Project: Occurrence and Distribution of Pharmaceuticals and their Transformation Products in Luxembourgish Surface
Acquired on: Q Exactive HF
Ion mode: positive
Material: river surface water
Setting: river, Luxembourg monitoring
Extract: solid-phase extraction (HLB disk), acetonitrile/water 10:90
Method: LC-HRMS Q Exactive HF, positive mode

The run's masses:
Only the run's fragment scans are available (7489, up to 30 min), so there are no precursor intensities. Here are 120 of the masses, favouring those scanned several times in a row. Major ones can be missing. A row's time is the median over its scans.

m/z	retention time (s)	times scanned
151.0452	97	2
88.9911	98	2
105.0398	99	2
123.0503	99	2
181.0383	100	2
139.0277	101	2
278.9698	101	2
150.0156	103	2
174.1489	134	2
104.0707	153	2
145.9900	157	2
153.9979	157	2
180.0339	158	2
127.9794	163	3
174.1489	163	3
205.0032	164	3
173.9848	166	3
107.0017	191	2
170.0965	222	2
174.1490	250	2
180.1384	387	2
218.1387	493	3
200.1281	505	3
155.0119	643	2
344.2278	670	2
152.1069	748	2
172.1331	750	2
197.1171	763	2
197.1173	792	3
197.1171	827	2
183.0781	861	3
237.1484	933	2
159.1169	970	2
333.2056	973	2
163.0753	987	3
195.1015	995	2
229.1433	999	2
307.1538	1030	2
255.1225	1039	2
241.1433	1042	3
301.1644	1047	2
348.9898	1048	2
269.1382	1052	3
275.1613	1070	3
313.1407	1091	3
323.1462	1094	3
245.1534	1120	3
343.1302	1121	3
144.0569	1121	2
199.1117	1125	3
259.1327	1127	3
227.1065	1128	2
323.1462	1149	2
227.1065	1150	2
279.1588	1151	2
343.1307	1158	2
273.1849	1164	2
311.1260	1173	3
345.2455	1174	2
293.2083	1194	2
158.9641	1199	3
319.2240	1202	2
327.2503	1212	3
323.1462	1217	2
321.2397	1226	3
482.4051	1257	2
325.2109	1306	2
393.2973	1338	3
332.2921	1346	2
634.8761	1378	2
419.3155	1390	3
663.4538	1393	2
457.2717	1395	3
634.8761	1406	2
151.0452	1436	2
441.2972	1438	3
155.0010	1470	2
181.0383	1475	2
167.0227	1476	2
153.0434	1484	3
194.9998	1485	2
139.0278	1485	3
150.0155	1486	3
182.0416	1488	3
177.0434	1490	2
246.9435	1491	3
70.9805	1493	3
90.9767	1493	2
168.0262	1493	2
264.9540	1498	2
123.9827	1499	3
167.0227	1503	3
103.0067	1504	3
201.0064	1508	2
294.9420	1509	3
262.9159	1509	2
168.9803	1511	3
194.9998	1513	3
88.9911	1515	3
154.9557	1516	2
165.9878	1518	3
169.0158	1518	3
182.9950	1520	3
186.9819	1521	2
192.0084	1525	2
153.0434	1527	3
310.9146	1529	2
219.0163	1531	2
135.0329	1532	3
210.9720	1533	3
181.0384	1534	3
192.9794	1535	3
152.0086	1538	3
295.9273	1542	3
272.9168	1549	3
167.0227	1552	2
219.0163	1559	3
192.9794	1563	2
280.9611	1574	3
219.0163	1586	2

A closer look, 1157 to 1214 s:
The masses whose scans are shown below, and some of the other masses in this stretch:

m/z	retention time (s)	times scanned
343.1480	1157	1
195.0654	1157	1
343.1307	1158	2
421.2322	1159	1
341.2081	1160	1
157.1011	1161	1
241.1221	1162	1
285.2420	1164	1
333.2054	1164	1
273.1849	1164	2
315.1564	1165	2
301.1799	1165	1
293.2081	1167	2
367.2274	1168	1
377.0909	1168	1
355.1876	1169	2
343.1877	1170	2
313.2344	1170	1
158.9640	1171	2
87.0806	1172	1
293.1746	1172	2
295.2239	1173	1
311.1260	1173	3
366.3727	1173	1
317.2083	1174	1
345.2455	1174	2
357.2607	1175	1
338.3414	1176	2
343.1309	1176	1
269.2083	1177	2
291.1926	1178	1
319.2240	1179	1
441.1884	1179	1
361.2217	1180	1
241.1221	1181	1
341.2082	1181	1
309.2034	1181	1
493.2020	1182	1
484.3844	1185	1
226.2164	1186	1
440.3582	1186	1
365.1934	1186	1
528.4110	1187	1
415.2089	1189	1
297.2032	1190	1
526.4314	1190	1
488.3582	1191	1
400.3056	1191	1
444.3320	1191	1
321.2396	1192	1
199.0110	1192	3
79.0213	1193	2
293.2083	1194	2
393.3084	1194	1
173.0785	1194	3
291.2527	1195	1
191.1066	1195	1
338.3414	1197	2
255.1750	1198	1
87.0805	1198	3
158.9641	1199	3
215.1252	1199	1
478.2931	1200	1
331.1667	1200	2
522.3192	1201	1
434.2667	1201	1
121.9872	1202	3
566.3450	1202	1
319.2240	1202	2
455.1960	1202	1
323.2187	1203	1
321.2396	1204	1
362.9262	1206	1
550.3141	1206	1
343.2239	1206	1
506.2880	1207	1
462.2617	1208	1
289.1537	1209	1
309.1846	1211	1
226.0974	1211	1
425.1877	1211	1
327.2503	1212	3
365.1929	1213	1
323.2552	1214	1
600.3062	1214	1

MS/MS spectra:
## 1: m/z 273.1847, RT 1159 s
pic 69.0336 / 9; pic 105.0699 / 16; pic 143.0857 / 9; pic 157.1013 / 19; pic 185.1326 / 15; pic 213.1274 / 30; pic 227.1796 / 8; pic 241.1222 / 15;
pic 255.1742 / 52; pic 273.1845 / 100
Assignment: Ion formula C18H25O2+; adduct and structure open. (p = 1.00).
Peak assignments:
- 69.0336 C4H5O+
- 105.0699 C8H9+
- 143.0857 C11H11+
- 157.1013 C12H13+
- 185.1326 C14H17+ (C4H8O2 lost)
- 213.1274 C15H17O+ (C3H8O lost)
- 227.1796 C17H23+ (CH2O2 lost)
- 255.1742 C18H23O+ (H2O lost)
- 273.1845 precursor

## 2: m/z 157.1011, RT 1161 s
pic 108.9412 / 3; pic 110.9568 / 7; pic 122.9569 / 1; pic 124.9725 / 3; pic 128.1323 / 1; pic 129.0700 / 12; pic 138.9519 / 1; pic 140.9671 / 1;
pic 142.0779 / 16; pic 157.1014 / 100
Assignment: Ion formula C12H13+; adduct and structure open. This scan alone may not settle the call. (p = 0.98).
Peak assignments:
- 129.0700 C10H9+ (C2H4 lost)
- 142.0779 C11H10+•
- 157.1014 precursor

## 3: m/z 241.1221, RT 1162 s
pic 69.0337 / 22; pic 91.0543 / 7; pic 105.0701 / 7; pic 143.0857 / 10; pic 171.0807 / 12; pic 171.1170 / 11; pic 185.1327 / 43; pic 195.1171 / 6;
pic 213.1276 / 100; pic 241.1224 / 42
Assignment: Ion formula C16H17O2+; adduct and structure open. (p = 1.00).
Peak assignments:
- 69.0337 C4H5O+
- 91.0543 C7H7+
- 105.0701 C8H9+
- 143.0857 C11H11+ (C5H6O2 lost)
- 171.0807 C12H11O+ (C4H6O lost)
- 171.1170 C13H15+ (C3H2O2 lost)
- 185.1327 C14H17+ (C2O2 lost)
- 195.1171 C15H15+ (CH2O2 lost)
- 213.1276 C15H17O+ (CO lost)
- 241.1224 precursor

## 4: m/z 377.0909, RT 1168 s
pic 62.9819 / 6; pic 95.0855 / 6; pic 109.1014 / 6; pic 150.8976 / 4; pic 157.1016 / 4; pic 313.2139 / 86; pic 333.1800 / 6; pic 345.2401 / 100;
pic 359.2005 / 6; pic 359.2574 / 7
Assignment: Fragments with one fitting formula: 109.1014 C8H13+, 95.0855 C7H11+. No confident formula. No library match.

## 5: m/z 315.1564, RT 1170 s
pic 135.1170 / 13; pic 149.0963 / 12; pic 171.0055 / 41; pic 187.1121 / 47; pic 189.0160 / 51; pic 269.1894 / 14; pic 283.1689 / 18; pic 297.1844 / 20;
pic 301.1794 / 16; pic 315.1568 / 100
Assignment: Likely formula C17H24O4 ([M+Na]+, ion C17H24NaO4+). (p = 0.94).
Peak assignments:
- 135.1170 C10H15+
- 149.0963 C10H13O+
- 187.1121 C13H15O+
- 189.0160 C8H6NaO4+
- 315.1568 precursor

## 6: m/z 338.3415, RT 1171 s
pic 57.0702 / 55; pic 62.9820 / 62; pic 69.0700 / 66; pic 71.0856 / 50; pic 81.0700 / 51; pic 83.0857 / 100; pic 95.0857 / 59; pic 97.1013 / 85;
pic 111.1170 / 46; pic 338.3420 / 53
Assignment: Lipid FA 22:1 amide (C22H43NO, [M+H]+), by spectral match.
Peak assignments:
- 57.0702 C4H9+
- 69.0700 C5H9+
- 71.0856 C5H11+
- 81.0700 C6H9+
- 83.0857 C6H11+
- 95.0857 C7H11+
- 97.1013 C7H13+
- 111.1170 C8H15+
- 338.3420 precursor

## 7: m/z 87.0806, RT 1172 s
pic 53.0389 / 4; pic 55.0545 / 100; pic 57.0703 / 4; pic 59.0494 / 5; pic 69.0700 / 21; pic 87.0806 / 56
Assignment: Likely formula C5H10O ([M+H]+, ion C5H11O+). (p = 1.00). Class: Organooxygen compounds.
Peak assignments:
- 55.0545 C4H7+ (CH4O lost)
- 59.0494 C3H7O+ (C2H4 lost)
- 69.0700 C5H9+ (H2O lost)
- 87.0806 precursor
Candidates for C5H10O [M+H]+, with the chance of each:
- Pentanal, CCCCC=O (0.06)
- 2-Pentanone, CCCC(C)=O (0.05)
- Isovaleraldehyde, CC(C)CC=O (0.05)
- something else (0.84)

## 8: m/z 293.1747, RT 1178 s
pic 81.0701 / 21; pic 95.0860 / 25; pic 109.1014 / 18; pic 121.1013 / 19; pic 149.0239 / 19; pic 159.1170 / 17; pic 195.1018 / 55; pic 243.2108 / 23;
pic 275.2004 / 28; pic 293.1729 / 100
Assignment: Ion formula C17H25O4+; adduct and structure open. (p = 0.95).
Peak assignments:
- 81.0701 C6H9+
- 95.0860 C7H11+
- 109.1014 C8H13+
- 121.1013 C9H13+
- 149.0239 C8H5O3+
- 159.1170 C12H15+
- 195.1018 C11H15O3+ (C6H10O lost)
- 293.1729 precursor
Candidates for C17H24O4 [M+H]+, with the chance of each:
- CC(=O)OC1CCC(C)(C)C2CC=C(C=O)C(C=O)C12C (0.15)
- CC(=O)OC1CC(C)(C)C2CC=C(C=O)C(C=O)C2(C)C1 (0.06)
- CC1(C)CC(=O)C(CC2C(=O)CC(C)(C)CC2=O)C(=O)C1 (0.05)
- something else (0.74)

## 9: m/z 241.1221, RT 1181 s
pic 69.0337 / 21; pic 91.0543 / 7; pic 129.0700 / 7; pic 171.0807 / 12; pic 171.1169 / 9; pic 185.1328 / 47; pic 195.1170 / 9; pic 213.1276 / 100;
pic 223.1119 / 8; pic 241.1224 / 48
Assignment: Ion formula C16H17O2+; adduct and structure open. (p = 1.00).
Peak assignments:
- 69.0337 C4H5O+
- 91.0543 C7H7+
- 129.0700 C10H9+
- 171.0807 C12H11O+ (C4H6O lost)
- 171.1169 C13H15+ (C3H2O2 lost)
- 185.1328 C14H17+ (C2O2 lost)
- 195.1170 C15H15+ (CH2O2 lost)
- 213.1276 C15H17O+ (CO lost)
- 223.1119 C16H15O+ (H2O lost)
- 241.1224 precursor

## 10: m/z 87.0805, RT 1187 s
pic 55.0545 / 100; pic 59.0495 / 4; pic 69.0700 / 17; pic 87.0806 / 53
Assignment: Likely formula C5H10O ([M+H]+, ion C5H11O+). (p = 1.00).
Peak assignments:
- 55.0545 C4H7+ (CH4O lost)
- 69.0700 C5H9+ (H2O lost)
- 87.0806 precursor
Candidates for C5H10O [M+H]+, with the chance of each:
- Pentanal, CCCCC=O (0.06)
- 2-Pentanone, CCCC(C)=O (0.05)
- Isovaleraldehyde, CC(C)CC=O (0.05)
- something else (0.84)

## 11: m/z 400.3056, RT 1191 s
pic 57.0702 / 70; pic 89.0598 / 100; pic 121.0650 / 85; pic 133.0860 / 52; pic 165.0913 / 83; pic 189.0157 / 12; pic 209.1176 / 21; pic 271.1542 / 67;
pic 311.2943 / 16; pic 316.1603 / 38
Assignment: Likely Triton X-45(n=4), CC(C)(C)CC(C)(C)c1ccc(OCCOCCOCCOCCO)cc1 (C22H38O5, [M+NH4]+). (p = 0.77).
Peak assignments:
- 57.0702 C4H9+ (*C(C)(C)C)
- 121.0650 C8H9O+
- 165.0913 C10H13O2+
- 209.1176 C12H17O3+
- 271.1542 C14H23O5+ (*c1ccc(OCCOCCOCCOCCO)cc1)
- 311.2943 C20H39O2+ (C2H3NO3 lost)
Candidates for C22H38O5 [M+NH4]+, with the chance of each:
- Triton X-45(n=4), CC(C)(C)CC(C)(C)c1ccc(OCCOCCOCCOCCO)cc1 (0.77)
- something else (0.23)

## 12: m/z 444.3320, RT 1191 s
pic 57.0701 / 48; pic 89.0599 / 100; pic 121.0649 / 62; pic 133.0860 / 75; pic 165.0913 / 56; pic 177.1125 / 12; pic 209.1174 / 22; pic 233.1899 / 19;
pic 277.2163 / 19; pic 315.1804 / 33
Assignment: Likely CC(C)(C)CC(C)(C)c1ccc(OCCOCCOCCOCCOCCO)cc1 (C24H42O6, [M+NH4]+). (p = 0.76).
Peak assignments:
- 57.0701 C4H9+ (*C(C)(C)C)
- 121.0649 C8H9O+
- 165.0913 C10H13O2+
- 209.1174 C12H17O3+
- 233.1899 C16H25O+ (*CCOc1ccc(C(C)(C)CC(C)(C)C)cc1)
- 315.1804 C16H27O6+ (*c1ccc(OCCOCCOCCOCCOCCO)cc1)
Candidates for C24H42O6 [M+NH4]+, with the chance of each:
- CC(C)(C)CC(C)(C)c1ccc(OCCOCCOCCOCCOCCO)cc1 (0.76)
- something else (0.24)

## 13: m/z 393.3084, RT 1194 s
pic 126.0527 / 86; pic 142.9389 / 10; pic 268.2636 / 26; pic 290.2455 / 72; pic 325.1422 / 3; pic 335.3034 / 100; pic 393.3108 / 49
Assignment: [M+Na]+ of C21H42N2O3; probably Myristamidopropyl betaine, CCCCCCCCCCCCCC(=O)NCCC[N+](C)(C)CC(=O)[O-] or a near isomer. (p = 0.74). Class: Carboxylic acids and derivatives.
Peak assignments:
- 126.0527 C4H9NNaO2+
- 268.2636 C17H34NO+
- 290.2455 C17H33NNaO+
- 335.3034 C19H40N2NaO+ (C2H2O2 lost)
- 393.3108 precursor

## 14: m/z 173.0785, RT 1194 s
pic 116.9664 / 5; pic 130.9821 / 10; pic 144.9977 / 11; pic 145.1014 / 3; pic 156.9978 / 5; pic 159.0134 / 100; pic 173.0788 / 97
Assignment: Tentative composition C6H14NaO4+. This ion alone may not settle the call.

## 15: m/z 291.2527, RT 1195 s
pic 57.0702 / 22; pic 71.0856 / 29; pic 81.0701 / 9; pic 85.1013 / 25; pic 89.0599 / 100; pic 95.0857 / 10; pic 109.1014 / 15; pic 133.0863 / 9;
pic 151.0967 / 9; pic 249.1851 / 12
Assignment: [M+H]+ of C16H34O4; a weak lead is 2-[2-(2-decoxyethoxy)ethoxy]ethanol, CCCCCCCCCCOCCOCCOCCO or something close to it. (p = 0.63). Class: Organooxygen compounds.
Peak assignments:
- 57.0702 C4H9+
- 71.0856 C5H11+
- 81.0701 C6H9+
- 85.1013 C6H13+
- 95.0857 C7H11+
- 109.1014 C8H13+
- 151.0967 C6H15O4+

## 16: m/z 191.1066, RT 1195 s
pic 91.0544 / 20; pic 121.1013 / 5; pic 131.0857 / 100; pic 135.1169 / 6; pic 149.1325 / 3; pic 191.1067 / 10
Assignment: Ion formula C12H15O2+; adduct and structure open. (p = 1.00).
Peak assignments:
- 91.0544 C7H7+
- 121.1013 C9H13+ (C3H2O2 lost)
- 131.0857 C10H11+ (C2H4O2 lost)
- 135.1169 C10H15+ (C2O2 lost)
- 191.1067 precursor

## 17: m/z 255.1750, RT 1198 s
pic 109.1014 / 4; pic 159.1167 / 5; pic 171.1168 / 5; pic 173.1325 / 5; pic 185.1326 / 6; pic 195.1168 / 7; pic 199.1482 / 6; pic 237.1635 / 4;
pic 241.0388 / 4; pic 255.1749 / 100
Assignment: Ion formula C13H28NaOS+; adduct and structure open. This ion alone may not settle the call.

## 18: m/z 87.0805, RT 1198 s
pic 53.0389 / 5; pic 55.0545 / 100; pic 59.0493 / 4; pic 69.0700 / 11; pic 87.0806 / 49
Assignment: Ion formula C5H11O+; adduct and structure open. (p = 1.00). Class: Organooxygen compounds.
Peak assignments:
- 53.0389 C4H5+
- 55.0545 C4H7+ (CH4O lost)
- 59.0493 C3H7O+ (C2H4 lost)
- 69.0700 C5H9+ (H2O lost)
- 87.0806 precursor

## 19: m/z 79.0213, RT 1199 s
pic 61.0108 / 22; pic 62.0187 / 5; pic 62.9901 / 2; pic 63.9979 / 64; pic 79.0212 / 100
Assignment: C2H6OS, seen as [M+H]+; assigned to Dimethyl sulfoxide, C[S+](C)[O-]. (p = 0.90).
Peak assignments:
- 61.0108 C2H5S+ (H2O lost)
- 79.0212 precursor
Candidates for C2H6OS [M+H]+, with the chance of each:
- Dimethyl sulfoxide, C[S+](C)[O-] (0.90)
- something else (0.10)

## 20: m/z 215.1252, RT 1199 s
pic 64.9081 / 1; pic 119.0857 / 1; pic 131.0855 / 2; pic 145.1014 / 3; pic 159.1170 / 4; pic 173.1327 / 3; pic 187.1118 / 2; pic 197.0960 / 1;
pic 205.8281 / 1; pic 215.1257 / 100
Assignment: No confident formula. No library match.

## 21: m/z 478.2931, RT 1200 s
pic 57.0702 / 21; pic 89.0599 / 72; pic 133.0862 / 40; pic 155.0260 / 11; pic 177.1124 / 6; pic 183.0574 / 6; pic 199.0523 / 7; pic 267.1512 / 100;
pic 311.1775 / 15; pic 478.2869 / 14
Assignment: Likely formula C24H41ClO6 ([M+NH4]+, ion C24H45ClNO6+). (p = 0.71).
Peak assignments:
- 57.0702 C4H9+
- 155.0260 C8H8ClO+
- 183.0574 C10H12ClO+
- 199.0523 C10H12ClO2+
Candidates for C24H41ClO6 [M+NH4]+, with the chance of each:
- CC(C)(C)CC(C)(C)c1ccc(OCCOCCOCCOCCOCCO)c(Cl)c1 (in silico) (0.20)
- something else (0.80)

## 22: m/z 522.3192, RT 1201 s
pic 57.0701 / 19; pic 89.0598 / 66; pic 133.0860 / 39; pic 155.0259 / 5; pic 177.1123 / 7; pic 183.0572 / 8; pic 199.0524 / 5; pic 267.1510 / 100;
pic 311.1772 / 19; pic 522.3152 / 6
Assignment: Likely formula C26H45ClO7 ([M+NH4]+, ion C26H49ClNO7+). (p = 0.89).
Peak assignments:
- 57.0701 C4H9+
- 155.0259 C8H8ClO+
- 183.0572 C10H12ClO+
- 199.0524 C10H12ClO2+
- 267.1510 C16H24ClO+
- 522.3152 precursor
Candidates for C26H45ClO7 [M+NH4]+, with the chance of each:
- CC(C)(C)CC(C)(C)c1ccc(OCCOCCOCCOCCOCCOCCO)c(Cl)c1 (in silico) (0.19)
- something else (0.81)

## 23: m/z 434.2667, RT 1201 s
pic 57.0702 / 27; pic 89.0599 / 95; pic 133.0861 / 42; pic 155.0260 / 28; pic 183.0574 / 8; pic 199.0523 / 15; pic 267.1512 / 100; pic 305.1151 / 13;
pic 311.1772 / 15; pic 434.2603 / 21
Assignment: Likely formula C22H37ClO5 ([M+NH4]+, ion C22H41ClNO5+). (p = 0.97). Class: Benzene and substituted derivatives.
Peak assignments:
- 57.0702 C4H9+
- 155.0260 C8H8ClO+
- 183.0574 C10H12ClO+
- 199.0523 C10H12ClO2+
- 305.1151 C14H22ClO5+
Candidates for C22H37ClO5 [M+NH4]+, with the chance of each:
- CC(C)(C)CC(C)(C)c1ccc(OCCOCCOCCOCCO)c(Cl)c1 (in silico) (0.22)
- something else (0.78)

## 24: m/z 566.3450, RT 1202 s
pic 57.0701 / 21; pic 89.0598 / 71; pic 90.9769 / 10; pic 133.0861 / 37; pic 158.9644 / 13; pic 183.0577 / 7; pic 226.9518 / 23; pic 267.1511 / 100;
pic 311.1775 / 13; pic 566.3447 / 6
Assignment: Fragments with one fitting formula: 133.0861 C6H13O3+, 89.0598 C4H9O2+, 57.0701 C4H9+. Often a marker: 133.0861 (polyethylene glycol unit), 89.0598 (polyethylene glycol unit); isomers are possible. No confident formula. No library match.

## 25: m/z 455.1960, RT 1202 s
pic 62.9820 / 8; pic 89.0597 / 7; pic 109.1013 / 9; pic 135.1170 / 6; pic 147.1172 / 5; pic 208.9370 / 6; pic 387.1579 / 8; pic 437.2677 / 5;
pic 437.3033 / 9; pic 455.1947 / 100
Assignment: Comes out with scan 23, and together they fit one molecule, C22H37ClO5, as [M+NH4]+ there and [M+K]+ here. So this ion is probably C22H37ClKO5+.

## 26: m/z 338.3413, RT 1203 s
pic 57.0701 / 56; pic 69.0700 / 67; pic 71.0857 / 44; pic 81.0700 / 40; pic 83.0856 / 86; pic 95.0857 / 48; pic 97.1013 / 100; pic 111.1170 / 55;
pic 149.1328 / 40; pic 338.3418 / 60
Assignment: Likely formula C22H43NO ([M+H]+, ion C22H44NO+). (p = 0.95).
Peak assignments:
- 57.0701 C4H9+
- 69.0700 C5H9+
- 71.0857 C5H11+
- 81.0700 C6H9+
- 83.0856 C6H11+
- 95.0857 C7H11+
- 97.1013 C7H13+
- 111.1170 C8H15+
- 149.1328 C11H17+
- 338.3418 precursor

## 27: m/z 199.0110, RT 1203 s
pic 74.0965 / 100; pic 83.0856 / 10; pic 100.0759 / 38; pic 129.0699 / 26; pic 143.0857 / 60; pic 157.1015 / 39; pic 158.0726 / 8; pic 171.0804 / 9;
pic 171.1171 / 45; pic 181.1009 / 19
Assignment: Likely nickel adduct ion: NiC4H13O5+. This scan alone may not settle the call. (p = 0.72)

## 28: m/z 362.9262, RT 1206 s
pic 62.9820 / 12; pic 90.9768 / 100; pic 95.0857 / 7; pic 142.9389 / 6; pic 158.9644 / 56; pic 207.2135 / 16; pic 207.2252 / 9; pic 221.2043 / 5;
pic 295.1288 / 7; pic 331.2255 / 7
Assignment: Reads as salt cluster ion. This scan alone may not settle the call. (p = 0.92)

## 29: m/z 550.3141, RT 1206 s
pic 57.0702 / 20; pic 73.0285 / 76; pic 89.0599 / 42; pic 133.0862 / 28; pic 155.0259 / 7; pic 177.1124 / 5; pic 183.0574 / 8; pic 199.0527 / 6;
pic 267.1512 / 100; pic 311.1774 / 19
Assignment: Tentative formulas, best first: C26H49NO9P+ 0.75. The first would be C26H48NO9P as [M+H]+. Assuming C26H49NO9P+: assigned product ions: 311.1774 C17H28O3P+, 199.0527 C9H12O3P+, 177.1124 C8H17O4+, 133.0862 C6H13O3+, 89.0599 C4H9O2+, 73.0285 C3H5O2+, 57.0702 C4H9+. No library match.

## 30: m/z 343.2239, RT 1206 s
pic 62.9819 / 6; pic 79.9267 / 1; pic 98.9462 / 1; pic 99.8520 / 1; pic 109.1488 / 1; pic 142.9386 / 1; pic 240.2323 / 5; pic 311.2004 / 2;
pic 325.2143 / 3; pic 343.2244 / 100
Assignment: Tentative composition C20H32NaO3+. This scan alone may not settle the call.

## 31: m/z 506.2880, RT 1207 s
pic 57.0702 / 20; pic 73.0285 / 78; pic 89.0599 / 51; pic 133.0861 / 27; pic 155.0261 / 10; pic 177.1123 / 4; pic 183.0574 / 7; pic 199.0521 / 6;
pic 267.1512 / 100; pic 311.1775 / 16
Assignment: Tentative composition C25H45ClNO7+. (p = 0.69).
Peak assignments:
- 57.0702 C4H9+
- 73.0285 C3H5O2+
- 155.0261 C8H8ClO+
- 183.0574 C10H12ClO+
- 199.0521 C10H12ClO2+
- 267.1512 C16H24ClO+
- 311.1775 C18H28ClO2+
Candidates for C25H41ClO7 [M+NH4]+, with the chance of each:
- CC(C)(C)CC(C)(C)c1ccc(OCCOCCOCCOCCOCCOC=O)c(Cl)c1 (in silico) (0.19)
- something else (0.81)

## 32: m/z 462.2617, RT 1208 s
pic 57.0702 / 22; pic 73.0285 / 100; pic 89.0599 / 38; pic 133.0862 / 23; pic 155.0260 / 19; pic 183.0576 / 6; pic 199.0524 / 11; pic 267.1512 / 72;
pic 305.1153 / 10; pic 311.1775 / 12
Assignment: Tentative composition C23H41ClNO6+. (p = 0.58).
Peak assignments:
- 57.0702 C4H9+
- 73.0285 C3H5O2+
- 155.0260 C8H8ClO+
- 183.0576 C10H12ClO+
- 199.0524 C10H12ClO2+
- 267.1512 C16H24ClO+
- 305.1153 C14H22ClO5+
- 311.1775 C18H28ClO2+
Candidates for C23H37ClO6 [M+NH4]+, with the chance of each:
- CC(C)(C)CC(C)(C)c1ccc(OCCOCCOCCOCCOC=O)c(Cl)c1 (in silico) (0.19)
- something else (0.81)

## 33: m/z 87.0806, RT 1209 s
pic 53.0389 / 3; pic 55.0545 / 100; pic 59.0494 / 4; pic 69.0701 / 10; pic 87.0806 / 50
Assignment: Likely formula C5H10O ([M+H]+, ion C5H11O+). (p = 1.00).
Peak assignments:
- 55.0545 C4H7+ (CH4O lost)
- 59.0494 C3H7O+ (C2H4 lost)
- 69.0701 C5H9+ (H2O lost)
- 87.0806 precursor
Candidates for C5H10O [M+H]+, with the chance of each:
- Pentanal, CCCCC=O (0.06)
- 2-Pentanone, CCCC(C)=O (0.05)
- Isovaleraldehyde, CC(C)CC=O (0.05)
- something else (0.84)

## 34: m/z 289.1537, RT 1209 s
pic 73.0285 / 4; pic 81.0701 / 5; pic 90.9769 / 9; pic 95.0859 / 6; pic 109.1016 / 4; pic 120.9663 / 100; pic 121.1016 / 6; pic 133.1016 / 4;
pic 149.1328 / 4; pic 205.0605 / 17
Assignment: Fragments with one fitting formula: 121.1016 C9H13+, 95.0859 C7H11+. No confident formula. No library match.

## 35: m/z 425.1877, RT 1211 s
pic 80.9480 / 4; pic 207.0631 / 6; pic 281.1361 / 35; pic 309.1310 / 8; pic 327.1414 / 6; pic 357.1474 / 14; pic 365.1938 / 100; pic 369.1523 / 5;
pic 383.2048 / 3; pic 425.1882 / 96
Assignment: Tentative formulas, best first: C15H29N4O10+ 0.19. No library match.

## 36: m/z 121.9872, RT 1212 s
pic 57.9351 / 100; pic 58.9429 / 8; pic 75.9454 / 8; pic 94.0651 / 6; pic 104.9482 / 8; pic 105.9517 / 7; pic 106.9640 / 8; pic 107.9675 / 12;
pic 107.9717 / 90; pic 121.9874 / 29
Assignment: Reads as inorganic or metal-containing ion. (p = 0.80)

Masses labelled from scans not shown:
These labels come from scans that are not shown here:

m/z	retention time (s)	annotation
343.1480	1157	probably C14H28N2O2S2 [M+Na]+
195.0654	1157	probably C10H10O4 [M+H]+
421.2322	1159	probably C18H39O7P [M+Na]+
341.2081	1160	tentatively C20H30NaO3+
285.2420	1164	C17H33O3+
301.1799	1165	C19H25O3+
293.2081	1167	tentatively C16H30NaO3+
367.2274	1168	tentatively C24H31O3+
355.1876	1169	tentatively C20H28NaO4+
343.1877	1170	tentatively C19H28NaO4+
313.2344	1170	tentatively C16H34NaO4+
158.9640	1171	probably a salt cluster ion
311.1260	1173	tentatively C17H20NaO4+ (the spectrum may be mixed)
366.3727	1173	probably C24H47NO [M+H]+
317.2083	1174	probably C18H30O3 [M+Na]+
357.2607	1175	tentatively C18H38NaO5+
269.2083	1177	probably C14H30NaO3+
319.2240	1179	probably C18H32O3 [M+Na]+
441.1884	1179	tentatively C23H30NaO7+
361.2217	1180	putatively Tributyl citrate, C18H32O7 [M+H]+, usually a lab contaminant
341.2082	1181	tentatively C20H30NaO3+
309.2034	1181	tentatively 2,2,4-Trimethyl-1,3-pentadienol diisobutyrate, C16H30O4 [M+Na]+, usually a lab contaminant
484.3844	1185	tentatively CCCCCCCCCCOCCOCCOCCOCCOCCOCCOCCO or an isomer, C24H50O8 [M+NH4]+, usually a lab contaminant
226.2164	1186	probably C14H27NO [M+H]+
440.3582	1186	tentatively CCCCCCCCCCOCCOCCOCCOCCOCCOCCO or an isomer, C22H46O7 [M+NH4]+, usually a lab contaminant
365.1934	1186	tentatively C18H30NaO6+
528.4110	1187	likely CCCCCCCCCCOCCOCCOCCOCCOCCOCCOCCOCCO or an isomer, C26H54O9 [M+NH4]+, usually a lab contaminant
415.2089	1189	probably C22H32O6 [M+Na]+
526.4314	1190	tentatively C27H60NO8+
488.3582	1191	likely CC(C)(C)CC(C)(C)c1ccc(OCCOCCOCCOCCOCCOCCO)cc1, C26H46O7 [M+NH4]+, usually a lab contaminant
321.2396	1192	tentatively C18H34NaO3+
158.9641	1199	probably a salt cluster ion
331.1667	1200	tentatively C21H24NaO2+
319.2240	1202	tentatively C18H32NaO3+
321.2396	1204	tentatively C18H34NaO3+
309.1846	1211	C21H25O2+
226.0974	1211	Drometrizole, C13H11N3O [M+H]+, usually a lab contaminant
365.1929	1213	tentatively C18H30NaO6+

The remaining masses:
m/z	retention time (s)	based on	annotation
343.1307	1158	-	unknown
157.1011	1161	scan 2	probably C12H13+
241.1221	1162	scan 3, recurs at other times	C16H17O2+ (perhaps background, or a peak's tail)
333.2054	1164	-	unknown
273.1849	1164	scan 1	C18H25O2+
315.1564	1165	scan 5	probably C17H24O4 [M+Na]+
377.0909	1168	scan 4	unknown
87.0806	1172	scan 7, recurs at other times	probably C5H10O [M+H]+ (perhaps background, or a peak's tail)
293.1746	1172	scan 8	C17H25O4+
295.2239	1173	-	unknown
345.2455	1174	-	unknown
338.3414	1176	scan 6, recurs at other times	putatively FA 22:1 amide, C22H43NO [M+H]+, usually a lab contaminant (perhaps background, or a peak's tail)
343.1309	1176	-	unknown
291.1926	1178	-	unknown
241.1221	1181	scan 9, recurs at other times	C16H17O2+ (perhaps background, or a peak's tail)
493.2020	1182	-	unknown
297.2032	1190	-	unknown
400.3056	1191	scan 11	likely Triton X-45(n=4), C22H38O5 [M+NH4]+, usually a lab contaminant
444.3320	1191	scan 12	likely CC(C)(C)CC(C)(C)c1ccc(OCCOCCOCCOCCOCCO)cc1, C24H42O6 [M+NH4]+, usually a lab contaminant
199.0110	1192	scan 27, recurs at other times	probably a nickel adduct ion (perhaps background, or a peak's tail)
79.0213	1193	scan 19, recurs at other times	Dimethyl sulfoxide, C2H6OS [M+H]+, usually a lab contaminant (perhaps background, or a peak's tail)
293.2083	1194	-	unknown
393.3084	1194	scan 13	likely Myristamidopropyl betaine or an isomer, C21H42N2O3 [M+Na]+, usually a lab contaminant
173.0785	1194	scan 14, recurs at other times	tentatively C6H14NaO4+ (perhaps background, or a peak's tail)
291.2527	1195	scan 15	tentatively 2-[2-(2-decoxyethoxy)ethoxy]ethanol or an isomer, C16H34O4 [M+H]+, usually a lab contaminant
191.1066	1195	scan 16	C12H15O2+
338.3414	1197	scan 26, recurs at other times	probably C22H43NO [M+H]+ (perhaps background, or a peak's tail)
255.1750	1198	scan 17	probably C13H28NaOS+
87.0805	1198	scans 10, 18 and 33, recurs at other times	probably C5H10O [M+H]+ (perhaps background, or a peak's tail)
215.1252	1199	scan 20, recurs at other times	unknown (perhaps background, or a peak's tail)
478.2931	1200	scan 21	probably C24H41ClO6 [M+NH4]+
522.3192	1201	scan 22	probably C26H45ClO7 [M+NH4]+
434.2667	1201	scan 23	probably C22H37ClO5 [M+NH4]+
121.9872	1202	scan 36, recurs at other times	probably an inorganic or metal-containing ion (perhaps background, or a peak's tail)
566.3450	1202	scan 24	unknown
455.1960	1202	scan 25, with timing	probably [M+K]+ of the molecule that gives 434.2667 (C22H37ClO5)
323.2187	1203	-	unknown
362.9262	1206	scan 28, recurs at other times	probably a salt cluster ion (perhaps background, or a peak's tail)
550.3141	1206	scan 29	unknown
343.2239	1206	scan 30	tentatively C20H32NaO3+
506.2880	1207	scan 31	tentatively C25H45ClNO7+
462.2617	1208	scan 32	tentatively C23H41ClNO6+
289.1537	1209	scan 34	unknown
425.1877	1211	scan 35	unknown
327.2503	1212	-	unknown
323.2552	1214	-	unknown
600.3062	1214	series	likely a PEG-type polymer or detergent, one of a series with steps of C2H4O

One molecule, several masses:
- At 1201 s, 2 masses probably come from one molecule, C22H37ClO5: 434.2667 [M+NH4]+ and 455.1960 [M+K]+.